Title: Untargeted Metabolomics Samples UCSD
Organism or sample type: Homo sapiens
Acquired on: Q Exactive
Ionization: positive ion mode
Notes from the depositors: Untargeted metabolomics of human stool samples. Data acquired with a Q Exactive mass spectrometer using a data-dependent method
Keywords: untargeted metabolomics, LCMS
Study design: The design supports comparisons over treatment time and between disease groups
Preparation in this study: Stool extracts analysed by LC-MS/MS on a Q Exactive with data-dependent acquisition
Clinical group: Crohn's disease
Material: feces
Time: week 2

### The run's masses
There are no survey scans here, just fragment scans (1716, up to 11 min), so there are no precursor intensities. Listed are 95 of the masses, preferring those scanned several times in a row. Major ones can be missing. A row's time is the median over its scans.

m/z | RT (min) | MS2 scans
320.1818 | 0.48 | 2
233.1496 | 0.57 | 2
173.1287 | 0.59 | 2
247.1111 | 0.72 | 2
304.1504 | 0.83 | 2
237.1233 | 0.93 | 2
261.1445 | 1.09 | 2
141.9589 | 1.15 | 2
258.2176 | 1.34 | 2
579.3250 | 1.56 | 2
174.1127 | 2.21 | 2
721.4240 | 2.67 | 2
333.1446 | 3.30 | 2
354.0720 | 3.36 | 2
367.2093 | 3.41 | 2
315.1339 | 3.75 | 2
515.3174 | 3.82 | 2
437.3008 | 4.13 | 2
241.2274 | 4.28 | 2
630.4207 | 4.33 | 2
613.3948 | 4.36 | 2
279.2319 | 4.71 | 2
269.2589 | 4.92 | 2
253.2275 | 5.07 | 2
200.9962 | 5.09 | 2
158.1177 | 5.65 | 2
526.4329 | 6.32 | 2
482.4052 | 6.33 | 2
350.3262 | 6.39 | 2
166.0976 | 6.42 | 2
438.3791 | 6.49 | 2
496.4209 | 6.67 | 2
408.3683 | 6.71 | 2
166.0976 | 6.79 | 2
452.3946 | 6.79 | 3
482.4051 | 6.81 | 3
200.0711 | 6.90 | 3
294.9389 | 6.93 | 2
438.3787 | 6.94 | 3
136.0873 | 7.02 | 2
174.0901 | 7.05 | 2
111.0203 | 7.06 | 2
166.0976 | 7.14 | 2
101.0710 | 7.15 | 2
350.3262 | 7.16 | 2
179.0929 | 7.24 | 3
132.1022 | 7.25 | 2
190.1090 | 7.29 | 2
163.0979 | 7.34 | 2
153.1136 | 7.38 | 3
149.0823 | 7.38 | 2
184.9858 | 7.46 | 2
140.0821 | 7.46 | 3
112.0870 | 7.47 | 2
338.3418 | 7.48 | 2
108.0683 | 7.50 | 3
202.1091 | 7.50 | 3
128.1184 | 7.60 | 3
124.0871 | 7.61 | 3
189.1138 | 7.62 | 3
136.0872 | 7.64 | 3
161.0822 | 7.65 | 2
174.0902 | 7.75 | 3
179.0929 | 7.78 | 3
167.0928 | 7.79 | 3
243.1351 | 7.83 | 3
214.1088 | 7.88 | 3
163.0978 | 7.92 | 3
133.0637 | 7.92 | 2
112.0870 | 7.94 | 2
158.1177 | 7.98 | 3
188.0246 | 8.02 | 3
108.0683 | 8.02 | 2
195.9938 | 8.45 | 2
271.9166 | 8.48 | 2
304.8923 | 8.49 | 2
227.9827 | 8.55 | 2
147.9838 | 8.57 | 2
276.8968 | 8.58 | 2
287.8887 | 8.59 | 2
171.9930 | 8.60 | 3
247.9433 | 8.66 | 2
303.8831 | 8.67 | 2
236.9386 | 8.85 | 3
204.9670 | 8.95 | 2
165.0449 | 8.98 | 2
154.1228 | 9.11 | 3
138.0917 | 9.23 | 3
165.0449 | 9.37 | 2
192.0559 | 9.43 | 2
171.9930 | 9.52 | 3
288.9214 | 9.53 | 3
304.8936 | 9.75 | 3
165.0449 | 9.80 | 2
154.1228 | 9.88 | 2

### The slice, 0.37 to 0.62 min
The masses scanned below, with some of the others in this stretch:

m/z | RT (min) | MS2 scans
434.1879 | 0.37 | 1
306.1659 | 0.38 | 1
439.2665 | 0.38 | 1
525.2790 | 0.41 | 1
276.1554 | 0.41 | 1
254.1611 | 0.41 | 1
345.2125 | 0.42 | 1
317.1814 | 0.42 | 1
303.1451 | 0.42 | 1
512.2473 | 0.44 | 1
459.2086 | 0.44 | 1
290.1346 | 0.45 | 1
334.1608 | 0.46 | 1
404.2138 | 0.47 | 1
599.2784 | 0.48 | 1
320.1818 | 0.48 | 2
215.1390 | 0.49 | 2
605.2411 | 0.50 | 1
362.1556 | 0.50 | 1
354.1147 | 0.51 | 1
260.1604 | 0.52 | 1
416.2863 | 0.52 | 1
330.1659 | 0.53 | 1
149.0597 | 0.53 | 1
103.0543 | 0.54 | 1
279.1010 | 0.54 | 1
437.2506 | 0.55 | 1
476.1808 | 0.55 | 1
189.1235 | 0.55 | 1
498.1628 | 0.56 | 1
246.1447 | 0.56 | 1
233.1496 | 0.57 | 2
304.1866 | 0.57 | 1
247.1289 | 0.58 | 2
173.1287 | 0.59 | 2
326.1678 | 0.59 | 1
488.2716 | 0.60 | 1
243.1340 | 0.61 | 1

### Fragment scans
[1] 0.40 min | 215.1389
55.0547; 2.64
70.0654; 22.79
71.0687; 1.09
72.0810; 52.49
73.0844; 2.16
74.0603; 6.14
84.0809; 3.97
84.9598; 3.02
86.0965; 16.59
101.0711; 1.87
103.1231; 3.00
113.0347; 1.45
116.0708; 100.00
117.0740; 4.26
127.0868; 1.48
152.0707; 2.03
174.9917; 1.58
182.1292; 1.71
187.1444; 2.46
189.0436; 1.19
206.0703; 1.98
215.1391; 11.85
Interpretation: [M+H]+ of Valylproline (C10H18N2O3); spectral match. C(=O)(C(N)C(C)C)N1CCCC1C(=O)O. Compound class: Organic acids and derivatives / Carboxylic acids and derivatives.
Peak formulas, by exact mass: 55.0547 = C4H7+; 70.0654 = C4H8N+ pyrrolinium (proline/pyrrolidine immonium); 72.0810 = C4H10N+ valine immonium; 74.0603 = C3H8NO+; 84.0809 = C5H10N+; 86.0965 = C5H12N+; 116.0708 = C5H10NO2+; 127.0868 = C6H11N2O+; 152.0707 = C8H10NO2+; 215.1391 = precursor

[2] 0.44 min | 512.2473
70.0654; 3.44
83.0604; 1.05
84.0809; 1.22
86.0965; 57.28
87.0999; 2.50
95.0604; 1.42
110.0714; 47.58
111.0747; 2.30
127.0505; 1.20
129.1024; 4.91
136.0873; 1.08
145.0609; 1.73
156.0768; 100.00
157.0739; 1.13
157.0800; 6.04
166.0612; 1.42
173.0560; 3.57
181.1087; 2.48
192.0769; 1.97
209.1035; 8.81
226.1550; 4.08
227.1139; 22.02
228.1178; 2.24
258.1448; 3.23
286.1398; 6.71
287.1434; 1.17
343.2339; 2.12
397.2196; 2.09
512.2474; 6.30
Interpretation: Low-mass fragments fit 156.0768 C6H10N3O2+, 110.0714 C5H8N3+, 86.0965 C5H12N+.

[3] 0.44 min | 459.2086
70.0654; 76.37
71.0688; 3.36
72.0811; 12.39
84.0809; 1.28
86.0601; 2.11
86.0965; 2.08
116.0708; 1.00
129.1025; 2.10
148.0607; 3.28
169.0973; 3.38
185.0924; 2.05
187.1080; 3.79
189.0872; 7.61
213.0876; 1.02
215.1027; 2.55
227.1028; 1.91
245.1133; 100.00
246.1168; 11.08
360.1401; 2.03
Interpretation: Ion formula C19H31N4O9+; adduct and structure open. (p = 1.00). Class: Polypeptides.
Peak formulas, by exact mass: 70.0654 = C4H8N+; 72.0811 = C4H10N+; 189.0872 = C7H13N2O4+; 245.1133 = C10H17N2O5+

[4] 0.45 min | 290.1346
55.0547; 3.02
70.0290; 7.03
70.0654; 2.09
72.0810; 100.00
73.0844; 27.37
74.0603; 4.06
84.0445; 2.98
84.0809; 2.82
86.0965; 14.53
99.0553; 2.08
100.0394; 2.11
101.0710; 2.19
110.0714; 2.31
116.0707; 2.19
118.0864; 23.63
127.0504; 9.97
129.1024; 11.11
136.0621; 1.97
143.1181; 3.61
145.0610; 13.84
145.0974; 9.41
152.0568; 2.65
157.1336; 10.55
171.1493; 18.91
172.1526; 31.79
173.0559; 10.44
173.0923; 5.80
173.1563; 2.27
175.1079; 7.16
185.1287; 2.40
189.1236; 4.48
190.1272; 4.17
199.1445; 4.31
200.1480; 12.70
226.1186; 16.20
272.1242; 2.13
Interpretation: [M+H]+ of C11H19N3O6; a weak lead is Asp-Gly-Val, CC(C)C(NC(=O)CNC(=O)C(N)CC(=O)O)C(=O)O or something close to it. (p = 0.50).
Possible structures for C11H19N3O6 [M+H]+ (probability): Asp-Gly-Val, CC(C)C(NC(=O)CNC(=O)C(N)CC(=O)O)C(=O)O, p=40%; Gly-Asp-Val, CC(C)C(NC(=O)C(CC(=O)O)NC(=O)CN)C(=O)O, p=4%; none of these, p=56%
Peak formulas, by exact mass: 70.0290 = C3H4NO+; 72.0810 = C4H10N+; 74.0603 = C3H8NO+; 86.0965 = C5H12N+; 118.0864 = C5H12NO2+; 127.0504 = C5H7N2O2+; 129.1024 = C6H13N2O+; 145.0610 = C5H9N2O3+; 145.0974 = C6H13N2O2+; 157.1336 = C8H17N2O+; 171.1493 = C9H19N2O+; 173.0559 = C6H9N2O4+; 173.0923 = C7H13N2O3+; 175.1079 = C7H15N2O3+; 189.1236 = C8H17N2O3+; 199.1445 = C10H19N2O2+; 226.1186 = C10H16N3O3+

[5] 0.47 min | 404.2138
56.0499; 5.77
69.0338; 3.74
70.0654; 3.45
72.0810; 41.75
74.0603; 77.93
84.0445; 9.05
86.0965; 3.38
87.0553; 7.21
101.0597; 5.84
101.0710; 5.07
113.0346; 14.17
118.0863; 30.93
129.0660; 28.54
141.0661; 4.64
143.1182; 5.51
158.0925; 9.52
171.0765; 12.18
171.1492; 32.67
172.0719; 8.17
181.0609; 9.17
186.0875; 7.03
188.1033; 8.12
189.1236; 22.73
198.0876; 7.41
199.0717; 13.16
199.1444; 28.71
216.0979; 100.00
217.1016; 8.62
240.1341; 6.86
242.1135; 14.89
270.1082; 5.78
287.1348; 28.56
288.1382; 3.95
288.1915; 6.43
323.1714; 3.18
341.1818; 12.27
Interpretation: Ion C16H30N5O7+, likely [M+H]+ of C16H29N5O7; structure open. (p = 0.97). Class: Carboxylic acids and derivatives.
Possible structures for C16H29N5O7 [M+H]+ (probability): CC(NC(=O)C(CC(N)=O)NC(=O)C(N)C(C)O)C(=O)NC(C(=O)O)C(C)C (in silico), p=20%; none of these, p=80%
Peak formulas, by exact mass: 56.0499 = C3H6N+; 72.0810 = C4H10N+; 74.0603 = C3H8NO+; 84.0445 = C4H6NO+; 87.0553 = C3H7N2O+; 101.0597 = C5H9O2+; 101.0710 = C4H9N2O+; 113.0346 = C4H5N2O2+; 118.0863 = C5H12NO2+; 129.0660 = C5H9N2O2+; 141.0661 = C6H9N2O2+; 143.1182 = C7H15N2O+; 158.0925 = C6H12N3O2+; 171.0765 = C7H11N2O3+; 171.1492 = C9H19N2O+; 172.0719 = C6H10N3O3+; 181.0609 = C8H9N2O3+; 186.0875 = C7H12N3O3+; 188.1033 = C7H14N3O3+; 189.1236 = C8H17N2O3+; 198.0876 = C8H12N3O3+; 199.0717 = C8H11N2O4+; 199.1444 = C10H19N2O2+; 216.0979 = C8H14N3O4+; 240.1341 = C11H18N3O3+; 242.1135 = C10H16N3O4+; 270.1082 = C11H16N3O5+; 287.1348 = C11H19N4O5+; 288.1915 = C13H26N3O4+; 341.1818 = C15H25N4O5+

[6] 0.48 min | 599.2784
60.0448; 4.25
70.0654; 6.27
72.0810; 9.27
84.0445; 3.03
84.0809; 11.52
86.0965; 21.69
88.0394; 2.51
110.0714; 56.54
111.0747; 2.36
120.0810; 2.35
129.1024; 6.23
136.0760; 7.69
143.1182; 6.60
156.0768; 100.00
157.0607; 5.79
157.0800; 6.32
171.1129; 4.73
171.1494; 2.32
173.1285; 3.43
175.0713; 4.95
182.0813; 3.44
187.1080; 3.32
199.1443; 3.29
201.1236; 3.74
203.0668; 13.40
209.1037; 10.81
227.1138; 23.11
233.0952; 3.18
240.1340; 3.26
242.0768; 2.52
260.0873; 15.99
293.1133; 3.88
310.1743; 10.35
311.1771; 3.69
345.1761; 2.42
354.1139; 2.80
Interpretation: Formula candidates: C23H43N4O14+, score 0.20. Low-mass fragments fit 157.0607 C6H9N2O3+, 156.0768 C6H10N3O2+, 143.1182 C7H15N2O+, 136.0760 C8H10NO+, 129.1024 C6H13N2O+, 110.0714 C5H8N3+, 86.0965 C5H12N+, 84.0809 C5H10N+, 72.0810 C4H10N+, 70.0654 C4H8N+.

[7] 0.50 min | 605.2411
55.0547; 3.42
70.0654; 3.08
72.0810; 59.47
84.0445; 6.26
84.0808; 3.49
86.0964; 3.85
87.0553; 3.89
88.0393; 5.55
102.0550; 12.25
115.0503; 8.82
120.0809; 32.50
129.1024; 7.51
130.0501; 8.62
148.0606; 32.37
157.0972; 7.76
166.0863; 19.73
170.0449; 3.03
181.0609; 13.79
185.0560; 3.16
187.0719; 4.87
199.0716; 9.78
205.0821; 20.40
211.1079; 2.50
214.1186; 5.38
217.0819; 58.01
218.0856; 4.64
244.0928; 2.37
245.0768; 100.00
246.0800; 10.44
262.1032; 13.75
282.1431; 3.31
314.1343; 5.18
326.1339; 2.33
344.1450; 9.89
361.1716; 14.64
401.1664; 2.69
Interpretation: Formula candidates: C23H37N6O13+, score 0.13. Low-mass fragments fit 157.0972 C7H13N2O2+, 148.0606 C5H10NO4+, 130.0501 C5H8NO3+, 129.1024 C6H13N2O+, 120.0809 C8H10N+, 115.0503 C4H7N2O2+, 102.0550 C4H8NO2+, 88.0393 C3H6NO2+, 84.0445 C4H6NO+, 72.0810 C4H10N+.

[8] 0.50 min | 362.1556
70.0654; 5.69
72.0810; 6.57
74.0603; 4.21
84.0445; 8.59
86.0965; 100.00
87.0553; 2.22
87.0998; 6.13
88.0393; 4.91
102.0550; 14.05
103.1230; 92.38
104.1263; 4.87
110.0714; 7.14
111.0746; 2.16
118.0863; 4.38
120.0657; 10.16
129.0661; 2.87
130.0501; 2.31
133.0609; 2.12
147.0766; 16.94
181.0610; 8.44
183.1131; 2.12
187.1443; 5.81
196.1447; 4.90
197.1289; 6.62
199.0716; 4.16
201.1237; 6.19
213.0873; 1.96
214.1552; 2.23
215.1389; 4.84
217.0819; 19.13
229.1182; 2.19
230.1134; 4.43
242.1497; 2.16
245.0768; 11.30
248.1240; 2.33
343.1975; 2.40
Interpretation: Ion C14H24N3O8+, likely [M+H]+ of C14H23N3O8; structure open. (p = 0.90).
Peak formulas, by exact mass: 70.0654 = C4H8N+; 72.0810 = C4H10N+; 74.0603 = C3H8NO+; 84.0445 = C4H6NO+; 86.0965 = C5H12N+; 88.0393 = C3H6NO2+; 102.0550 = C4H8NO2+; 103.1230 = C5H15N2+; 110.0714 = C5H8N3+; 118.0863 = C5H12NO2+; 120.0657 = C4H10NO3+; 147.0766 = C5H11N2O3+; 181.0610 = C8H9N2O3+; 187.1443 = C9H19N2O2+; 196.1447 = C10H18N3O+; 197.1289 = C10H17N2O2+; 199.0716 = C8H11N2O4+; 201.1237 = C9H17N2O3+; 215.1389 = C10H19N2O3+; 217.0819 = C8H13N2O5+; 230.1134 = C9H16N3O4+; 245.0768 = C9H13N2O6+

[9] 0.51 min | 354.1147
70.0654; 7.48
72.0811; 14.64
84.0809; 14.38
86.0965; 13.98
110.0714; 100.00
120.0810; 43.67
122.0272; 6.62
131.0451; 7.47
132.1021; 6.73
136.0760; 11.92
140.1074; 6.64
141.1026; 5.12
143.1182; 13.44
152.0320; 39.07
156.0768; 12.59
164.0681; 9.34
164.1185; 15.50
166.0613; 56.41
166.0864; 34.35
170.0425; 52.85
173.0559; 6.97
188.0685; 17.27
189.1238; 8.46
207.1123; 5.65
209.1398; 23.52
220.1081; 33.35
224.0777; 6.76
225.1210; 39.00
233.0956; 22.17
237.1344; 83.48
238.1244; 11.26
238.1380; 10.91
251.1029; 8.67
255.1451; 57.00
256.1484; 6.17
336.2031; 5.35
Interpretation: Ion C12H24N3O5S2+, likely [M+H]+ of C12H23N3O5S2; structure open. (p = 0.90). Class: Carboxylic acids and derivatives. A better scan would help confirm this.
Possible structures for C12H23N3O5S2 [M+H]+ (probability): CC(C)CC(NC(=O)C(N)CSSCC(N)C(=O)O)C(=O)O (in silico), p=9%; CCC(C)C(NC(=O)C(N)CSSCC(N)C(=O)O)C(=O)O (in silico), p=6%; none of these, p=85%
Peak formulas, by exact mass: 70.0654 = C4H8N+; 72.0811 = C4H10N+; 84.0809 = C5H10N+; 86.0965 = C5H12N+; 110.0714 = C5H8N3+; 120.0810 = C8H10N+; 122.0272 = C3H8NO2S+; 131.0451 = C4H7N2O3+; 132.1021 = C6H14NO2+; 136.0760 = C8H10NO+; 140.1074 = C8H14NO+; 141.1026 = C7H13N2O+; 143.1182 = C7H15N2O+; 152.0320 = C3H10N3S2+; 156.0768 = C6H10N3O2+; 164.1185 = C9H14N3+; 166.0613 = C7H8N3O2+; 166.0864 = C9H12NO2+; 170.0425 = C3H12N3OS2+; 173.0559 = C6H9N2O4+; 189.1238 = C8H17N2O3+; 207.1123 = C11H15N2O2+; 220.1081 = C11H14N3O2+; 224.0777 = C8H18NO2S2+; 233.0956 = C9H17N2O3S+

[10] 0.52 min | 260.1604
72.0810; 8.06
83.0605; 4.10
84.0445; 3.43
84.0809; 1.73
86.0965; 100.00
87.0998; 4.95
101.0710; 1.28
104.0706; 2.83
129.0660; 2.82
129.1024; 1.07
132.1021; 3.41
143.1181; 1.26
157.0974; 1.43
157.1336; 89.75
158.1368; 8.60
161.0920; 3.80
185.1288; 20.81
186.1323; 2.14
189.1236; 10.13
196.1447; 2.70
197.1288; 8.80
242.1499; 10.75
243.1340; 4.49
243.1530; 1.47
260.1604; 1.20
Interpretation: Ion C11H22N3O4+, likely [M+H]+ of C11H21N3O4; structure open. (p = 0.95).
Peak formulas, by exact mass: 72.0810 = C4H10N+; 83.0605 = C4H7N2+; 86.0965 = C5H12N+; 157.1336 = C8H17N2O+; 185.1288 = C9H17N2O2+; 189.1236 = C8H17N2O3+; 197.1288 = C10H17N2O2+; 242.1499 = C11H20N3O3+; 243.1340 = C11H19N2O4+; 260.1604 = precursor

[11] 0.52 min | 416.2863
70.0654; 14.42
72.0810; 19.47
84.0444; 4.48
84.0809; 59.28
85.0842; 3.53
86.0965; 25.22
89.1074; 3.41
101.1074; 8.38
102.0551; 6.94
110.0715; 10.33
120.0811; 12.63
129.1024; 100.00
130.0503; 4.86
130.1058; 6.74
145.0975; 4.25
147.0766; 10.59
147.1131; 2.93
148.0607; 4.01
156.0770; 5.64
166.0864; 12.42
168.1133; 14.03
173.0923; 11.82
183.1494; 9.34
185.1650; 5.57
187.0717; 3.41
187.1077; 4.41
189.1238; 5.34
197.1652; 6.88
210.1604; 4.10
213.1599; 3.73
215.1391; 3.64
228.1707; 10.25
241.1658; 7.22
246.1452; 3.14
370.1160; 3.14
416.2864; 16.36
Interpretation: Ion C19H38N5O5+, likely [M+H]+ of C19H37N5O5; structure open. (p = 0.93). Class: Carboxylic acids and derivatives.
Possible structures for C19H37N5O5 [M+H]+ (probability): CC(NC(=O)C(NC(=O)C(NC(=O)C(N)CCCCN)C(C)C)C(C)C)C(=O)O (in silico), p=19%; none of these, p=81%
Peak formulas, by exact mass: 70.0654 = C4H8N+; 72.0810 = C4H10N+; 84.0444 = C4H6NO+; 84.0809 = C5H10N+; 86.0965 = C5H12N+; 101.1074 = C5H13N2+; 102.0551 = C4H8NO2+; 110.0715 = C5H8N3+; 120.0811 = C8H10N+; 129.1024 = C6H13N2O+; 130.0503 = C5H8NO3+; 145.0975 = C6H13N2O2+; 147.0766 = C5H11N2O3+; 148.0607 = C5H10NO4+; 156.0770 = C6H10N3O2+; 166.0864 = C9H12NO2+; 168.1133 = C8H14N3O+; 173.0923 = C7H13N2O3+; 183.1494 = C10H19N2O+; 185.1650 = C10H21N2O+; 187.1077 = C8H15N2O3+; 189.1238 = C8H17N2O3+; 197.1652 = C11H21N2O+; 210.1604 = C11H20N3O+; 228.1707 = C11H22N3O2+; 241.1658 = C11H21N4O2+; 416.2864 = precursor

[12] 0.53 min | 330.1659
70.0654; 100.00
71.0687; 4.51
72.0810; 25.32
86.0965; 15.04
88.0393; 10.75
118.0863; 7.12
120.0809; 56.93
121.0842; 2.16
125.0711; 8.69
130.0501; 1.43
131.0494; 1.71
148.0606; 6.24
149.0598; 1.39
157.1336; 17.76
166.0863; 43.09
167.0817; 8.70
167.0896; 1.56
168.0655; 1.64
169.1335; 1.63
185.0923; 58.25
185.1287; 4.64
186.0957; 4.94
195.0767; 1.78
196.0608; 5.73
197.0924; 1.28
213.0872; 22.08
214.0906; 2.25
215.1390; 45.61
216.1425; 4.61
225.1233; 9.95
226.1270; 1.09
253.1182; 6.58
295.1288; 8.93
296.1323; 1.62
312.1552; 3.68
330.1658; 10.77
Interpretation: Ion C14H24N3O6+, likely [M+H]+ of C14H23N3O6; structure open. (p = 0.95).
Possible structures for C14H23N3O6 [M+H]+ (probability): Asp-Pro-Val, CC(C)C(NC(=O)C1CCCN1C(=O)C(N)CC(=O)O)C(=O)O, p=26%; Pro-Asp-Val, CC(C)C(NC(=O)C(CC(=O)O)NC(=O)C1CCCN1)C(=O)O, p=6%; none of these, p=68%
Peak formulas, by exact mass: 70.0654 = C4H8N+; 72.0810 = C4H10N+; 86.0965 = C5H12N+; 88.0393 = C3H6NO2+; 118.0863 = C5H12NO2+; 120.0809 = C8H10N+; 125.0711 = C6H9N2O+; 148.0606 = C5H10NO4+; 157.1336 = C8H17N2O+; 166.0863 = C9H12NO2+; 167.0817 = C8H11N2O2+; 185.0923 = C8H13N2O3+; 185.1287 = C9H17N2O2+; 196.0608 = C9H10NO4+; 213.0872 = C9H13N2O4+; 215.1390 = C10H19N2O3+; 225.1233 = C11H17N2O3+; 253.1182 = C12H17N2O4+; 295.1288 = C14H19N2O5+; 330.1658 = precursor

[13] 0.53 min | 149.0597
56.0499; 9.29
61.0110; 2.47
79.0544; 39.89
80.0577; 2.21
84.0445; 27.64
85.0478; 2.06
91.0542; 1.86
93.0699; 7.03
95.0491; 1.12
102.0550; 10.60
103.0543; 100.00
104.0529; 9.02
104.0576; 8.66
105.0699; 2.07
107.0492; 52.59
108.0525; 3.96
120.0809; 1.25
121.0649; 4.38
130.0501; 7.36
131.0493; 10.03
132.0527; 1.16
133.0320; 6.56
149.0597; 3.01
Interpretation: Ion C9H9O2+, likely [M+H]+ of C9H8O2; structure open. (p = 0.99).
Peak formulas, by exact mass: 79.0544 = C6H7+; 93.0699 = C7H9+; 103.0543 = C8H7+; 107.0492 = C7H7O+; 121.0649 = C8H9O+; 131.0493 = C9H7O+; 149.0597 = precursor

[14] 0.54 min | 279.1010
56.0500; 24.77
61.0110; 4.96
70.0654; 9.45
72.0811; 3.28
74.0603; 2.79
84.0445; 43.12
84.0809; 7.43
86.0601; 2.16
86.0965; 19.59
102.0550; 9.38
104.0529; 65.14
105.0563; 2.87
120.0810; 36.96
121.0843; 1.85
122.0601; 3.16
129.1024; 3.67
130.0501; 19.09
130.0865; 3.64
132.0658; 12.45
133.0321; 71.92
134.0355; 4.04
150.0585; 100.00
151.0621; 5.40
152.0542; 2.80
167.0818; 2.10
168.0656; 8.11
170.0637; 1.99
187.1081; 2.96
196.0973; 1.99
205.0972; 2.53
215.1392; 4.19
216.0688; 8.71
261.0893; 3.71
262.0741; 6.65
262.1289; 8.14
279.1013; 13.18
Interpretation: [M+H]+ of C10H18N2O5S: gamma-Glutamylmethionine, CSCCC(NC(=O)CCC(N)C(=O)O)C(=O)O. (p = 0.94). Class: Carboxylic acids and derivatives.
Possible structures for C10H18N2O5S [M+H]+ (probability): gamma-Glutamylmethionine, CSCCC(NC(=O)CCC(N)C(=O)O)C(=O)O, p=94%; none of these, p=6%
Peak formulas, by exact mass: 56.0500 = C3H6N+; 61.0110 = C2H5S+; 70.0654 = C4H8N+; 84.0445 = C4H6NO+; 84.0809 = C5H10N+; 86.0965 = C5H12N+; 102.0550 = C4H8NO2+; 104.0529 = C4H10NS+; 120.0810 = C8H10N+; 130.0501 = C5H8NO3+; 132.0658 = C5H10NO3+; 133.0321 = C5H9O2S+; 150.0585 = C5H12NO2S+; 168.0656 = C8H10NO3+; 215.1392 = C10H19N2O3+; 216.0688 = C9H14NO3S+; 262.0741 = C10H16NO5S+; 279.1013 = precursor

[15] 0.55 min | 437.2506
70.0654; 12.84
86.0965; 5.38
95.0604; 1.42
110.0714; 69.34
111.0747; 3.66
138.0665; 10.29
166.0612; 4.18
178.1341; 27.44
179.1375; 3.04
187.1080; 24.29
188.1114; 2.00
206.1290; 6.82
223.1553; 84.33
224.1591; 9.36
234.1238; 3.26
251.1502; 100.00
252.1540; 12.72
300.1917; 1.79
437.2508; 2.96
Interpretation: Ion C20H33N6O5+, likely [M+H]+ of C20H32N6O5; structure open. (p = 0.98).
Possible structures for C20H32N6O5 [M+H]+ (probability): CCC(C)C(NC(=O)C(N)Cc1cnc[nH]1)C(=O)N1CCCC1C(=O)NC(C)C(=O)O (in silico), p=9%; CC(C)CC(NC(=O)C(N)Cc1cnc[nH]1)C(=O)N1CCCC1C(=O)NC(C)C(=O)O (in silico), p=4%; none of these, p=87%
Peak formulas, by exact mass: 70.0654 = C4H8N+; 86.0965 = C5H12N+; 110.0714 = C5H8N3+; 138.0665 = C6H8N3O+; 166.0612 = C7H8N3O2+; 178.1341 = C10H16N3+; 187.1080 = C8H15N2O3+; 206.1290 = C11H16N3O+; 223.1553 = C11H19N4O+; 251.1502 = C12H19N4O2+; 437.2508 = precursor

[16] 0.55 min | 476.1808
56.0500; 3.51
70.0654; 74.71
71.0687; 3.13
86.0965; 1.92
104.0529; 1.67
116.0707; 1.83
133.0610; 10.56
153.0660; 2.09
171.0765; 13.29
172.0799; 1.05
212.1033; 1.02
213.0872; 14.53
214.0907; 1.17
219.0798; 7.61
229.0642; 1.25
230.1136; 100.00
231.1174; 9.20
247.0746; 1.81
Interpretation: Ion formula C18H30N5O8S+; adduct and structure open. (p = 0.99). Class: Carboxylic acids and derivatives.
Peak formulas, by exact mass: 70.0654 = C4H8N+; 133.0610 = C4H9N2O3+; 171.0765 = C7H11N2O3+; 213.0872 = C9H13N2O4+; 230.1136 = C9H16N3O4+

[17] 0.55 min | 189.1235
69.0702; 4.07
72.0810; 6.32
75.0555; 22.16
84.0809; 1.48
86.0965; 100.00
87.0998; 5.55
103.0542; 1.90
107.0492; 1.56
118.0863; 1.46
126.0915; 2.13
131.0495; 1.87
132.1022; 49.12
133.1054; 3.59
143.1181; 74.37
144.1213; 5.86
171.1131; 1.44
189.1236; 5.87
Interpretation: Ion C8H17N2O3+, likely [M+H]+ of C8H16N2O3; structure open. (p = 0.96). Class: Carboxylic acids and derivatives.
Possible structures for C8H16N2O3 [M+H]+ (probability): Gly-Ile, CCC(C)C(NC(=O)CN)C(=O)O, p=15%; Gly-Leu, CC(C)CC(NC(=O)CN)C(=O)O, p=12%; none of these, p=73%
Peak formulas, by exact mass: 69.0702 = C5H9+; 72.0810 = C4H10N+; 75.0555 = C2H7N2O+; 86.0965 = C5H12N+; 132.1022 = C6H14NO2+; 143.1181 = C7H15N2O+; 189.1236 = precursor

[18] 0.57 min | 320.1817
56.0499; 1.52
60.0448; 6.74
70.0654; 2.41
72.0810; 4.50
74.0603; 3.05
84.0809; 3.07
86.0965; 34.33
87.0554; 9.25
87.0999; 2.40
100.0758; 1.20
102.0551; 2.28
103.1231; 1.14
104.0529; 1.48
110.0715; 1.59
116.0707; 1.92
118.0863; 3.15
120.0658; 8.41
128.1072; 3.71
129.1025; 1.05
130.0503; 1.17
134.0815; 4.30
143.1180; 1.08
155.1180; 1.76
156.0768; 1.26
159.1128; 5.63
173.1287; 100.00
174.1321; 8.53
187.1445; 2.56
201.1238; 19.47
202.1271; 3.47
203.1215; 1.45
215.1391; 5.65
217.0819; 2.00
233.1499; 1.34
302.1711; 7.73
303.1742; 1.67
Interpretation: Ion C13H26N3O6+, likely [M+H]+ of C13H25N3O6; structure open. (p = 0.99).
Peak formulas, by exact mass: 60.0448 = C2H6NO+; 72.0810 = C4H10N+; 86.0965 = C5H12N+; 87.0554 = C3H7N2O+; 120.0658 = C4H10NO3+; 134.0815 = C5H12NO3+; 159.1128 = C7H15N2O2+; 173.1287 = C8H17N2O2+; 201.1238 = C9H17N2O3+; 215.1391 = C10H19N2O3+; 302.1711 = C13H24N3O5+

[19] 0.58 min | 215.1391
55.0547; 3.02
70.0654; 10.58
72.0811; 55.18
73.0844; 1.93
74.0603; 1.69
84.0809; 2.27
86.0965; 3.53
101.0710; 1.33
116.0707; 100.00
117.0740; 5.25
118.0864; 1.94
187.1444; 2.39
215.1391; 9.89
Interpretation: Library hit: Valylproline; C10H18N2O3; [M+H]+; CC(C)C(N)C(=O)N1CCCC1C(=O)O. Belongs to Organic acids and derivatives / Carboxylic acids and derivatives.
Peak formulas, by exact mass: 55.0547 = C4H7+; 70.0654 = C4H8N+ pyrrolinium (proline/pyrrolidine immonium); 72.0811 = C4H10N+ valine immonium; 74.0603 = C3H8NO+; 84.0809 = C5H10N+; 86.0965 = C5H12N+; 116.0707 = C5H10NO2+; 118.0864 = C5H12NO2+; 215.1391 = precursor

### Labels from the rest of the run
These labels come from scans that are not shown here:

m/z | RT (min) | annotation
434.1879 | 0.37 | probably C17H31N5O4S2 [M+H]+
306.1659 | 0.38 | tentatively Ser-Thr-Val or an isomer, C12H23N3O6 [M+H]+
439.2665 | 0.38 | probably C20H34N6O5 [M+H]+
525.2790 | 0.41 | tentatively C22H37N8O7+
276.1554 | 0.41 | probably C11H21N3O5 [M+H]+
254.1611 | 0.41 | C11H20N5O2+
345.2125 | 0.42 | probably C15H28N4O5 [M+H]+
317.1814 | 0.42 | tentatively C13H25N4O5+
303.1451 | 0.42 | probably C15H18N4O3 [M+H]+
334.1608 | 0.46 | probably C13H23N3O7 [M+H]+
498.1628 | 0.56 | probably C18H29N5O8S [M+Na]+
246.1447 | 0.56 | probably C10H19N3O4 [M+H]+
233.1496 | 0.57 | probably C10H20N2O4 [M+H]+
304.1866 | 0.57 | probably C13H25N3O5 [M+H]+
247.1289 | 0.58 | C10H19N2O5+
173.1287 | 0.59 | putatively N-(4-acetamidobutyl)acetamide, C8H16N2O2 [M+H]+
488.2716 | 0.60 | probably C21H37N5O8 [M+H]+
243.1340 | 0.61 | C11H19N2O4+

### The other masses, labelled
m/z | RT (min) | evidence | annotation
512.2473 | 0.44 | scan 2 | unlabelled
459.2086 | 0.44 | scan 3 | C19H31N4O9+
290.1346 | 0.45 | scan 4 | tentatively Asp-Gly-Val or an isomer, C11H19N3O6 [M+H]+
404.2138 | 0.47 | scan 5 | probably C16H29N5O7 [M+H]+
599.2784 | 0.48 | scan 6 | unlabelled
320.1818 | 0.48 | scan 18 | probably C13H25N3O6 [M+H]+
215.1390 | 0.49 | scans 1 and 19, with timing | putatively Valylproline, C10H18N2O3 [M+H]+, though it may just be [M+H-H2O]+ of the molecule that gives 233.1496 (C10H20N2O4)
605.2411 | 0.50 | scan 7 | unlabelled
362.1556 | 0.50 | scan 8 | probably C14H23N3O8 [M+H]+
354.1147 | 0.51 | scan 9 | probably C12H23N3O5S2 [M+H]+
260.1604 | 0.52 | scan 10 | probably C11H21N3O4 [M+H]+
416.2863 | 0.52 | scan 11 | probably C19H37N5O5 [M+H]+
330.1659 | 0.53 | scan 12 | probably C14H23N3O6 [M+H]+
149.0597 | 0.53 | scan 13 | probably C9H8O2 [M+H]+
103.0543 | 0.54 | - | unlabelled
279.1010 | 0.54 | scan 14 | gamma-Glutamylmethionine, C10H18N2O5S [M+H]+
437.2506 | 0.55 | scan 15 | probably C20H32N6O5 [M+H]+
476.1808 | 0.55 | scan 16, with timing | probably [M+H]+ of the molecule that gives 498.1628 (C18H29N5O8S)
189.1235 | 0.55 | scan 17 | probably C8H16N2O3 [M+H]+
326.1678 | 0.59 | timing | probably [M+Na]+ of the molecule that gives 304.1866 (C13H25N3O5)

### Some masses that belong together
- At 0.56 min, 2 masses probably come from one molecule, C18H29N5O8S: 498.1628 [M+Na]+ and 476.1808 [M+H]+.
- At 0.57 min, 2 masses probably come from one molecule, C13H25N3O5: 304.1866 [M+H]+ and 326.1678 [M+Na]+.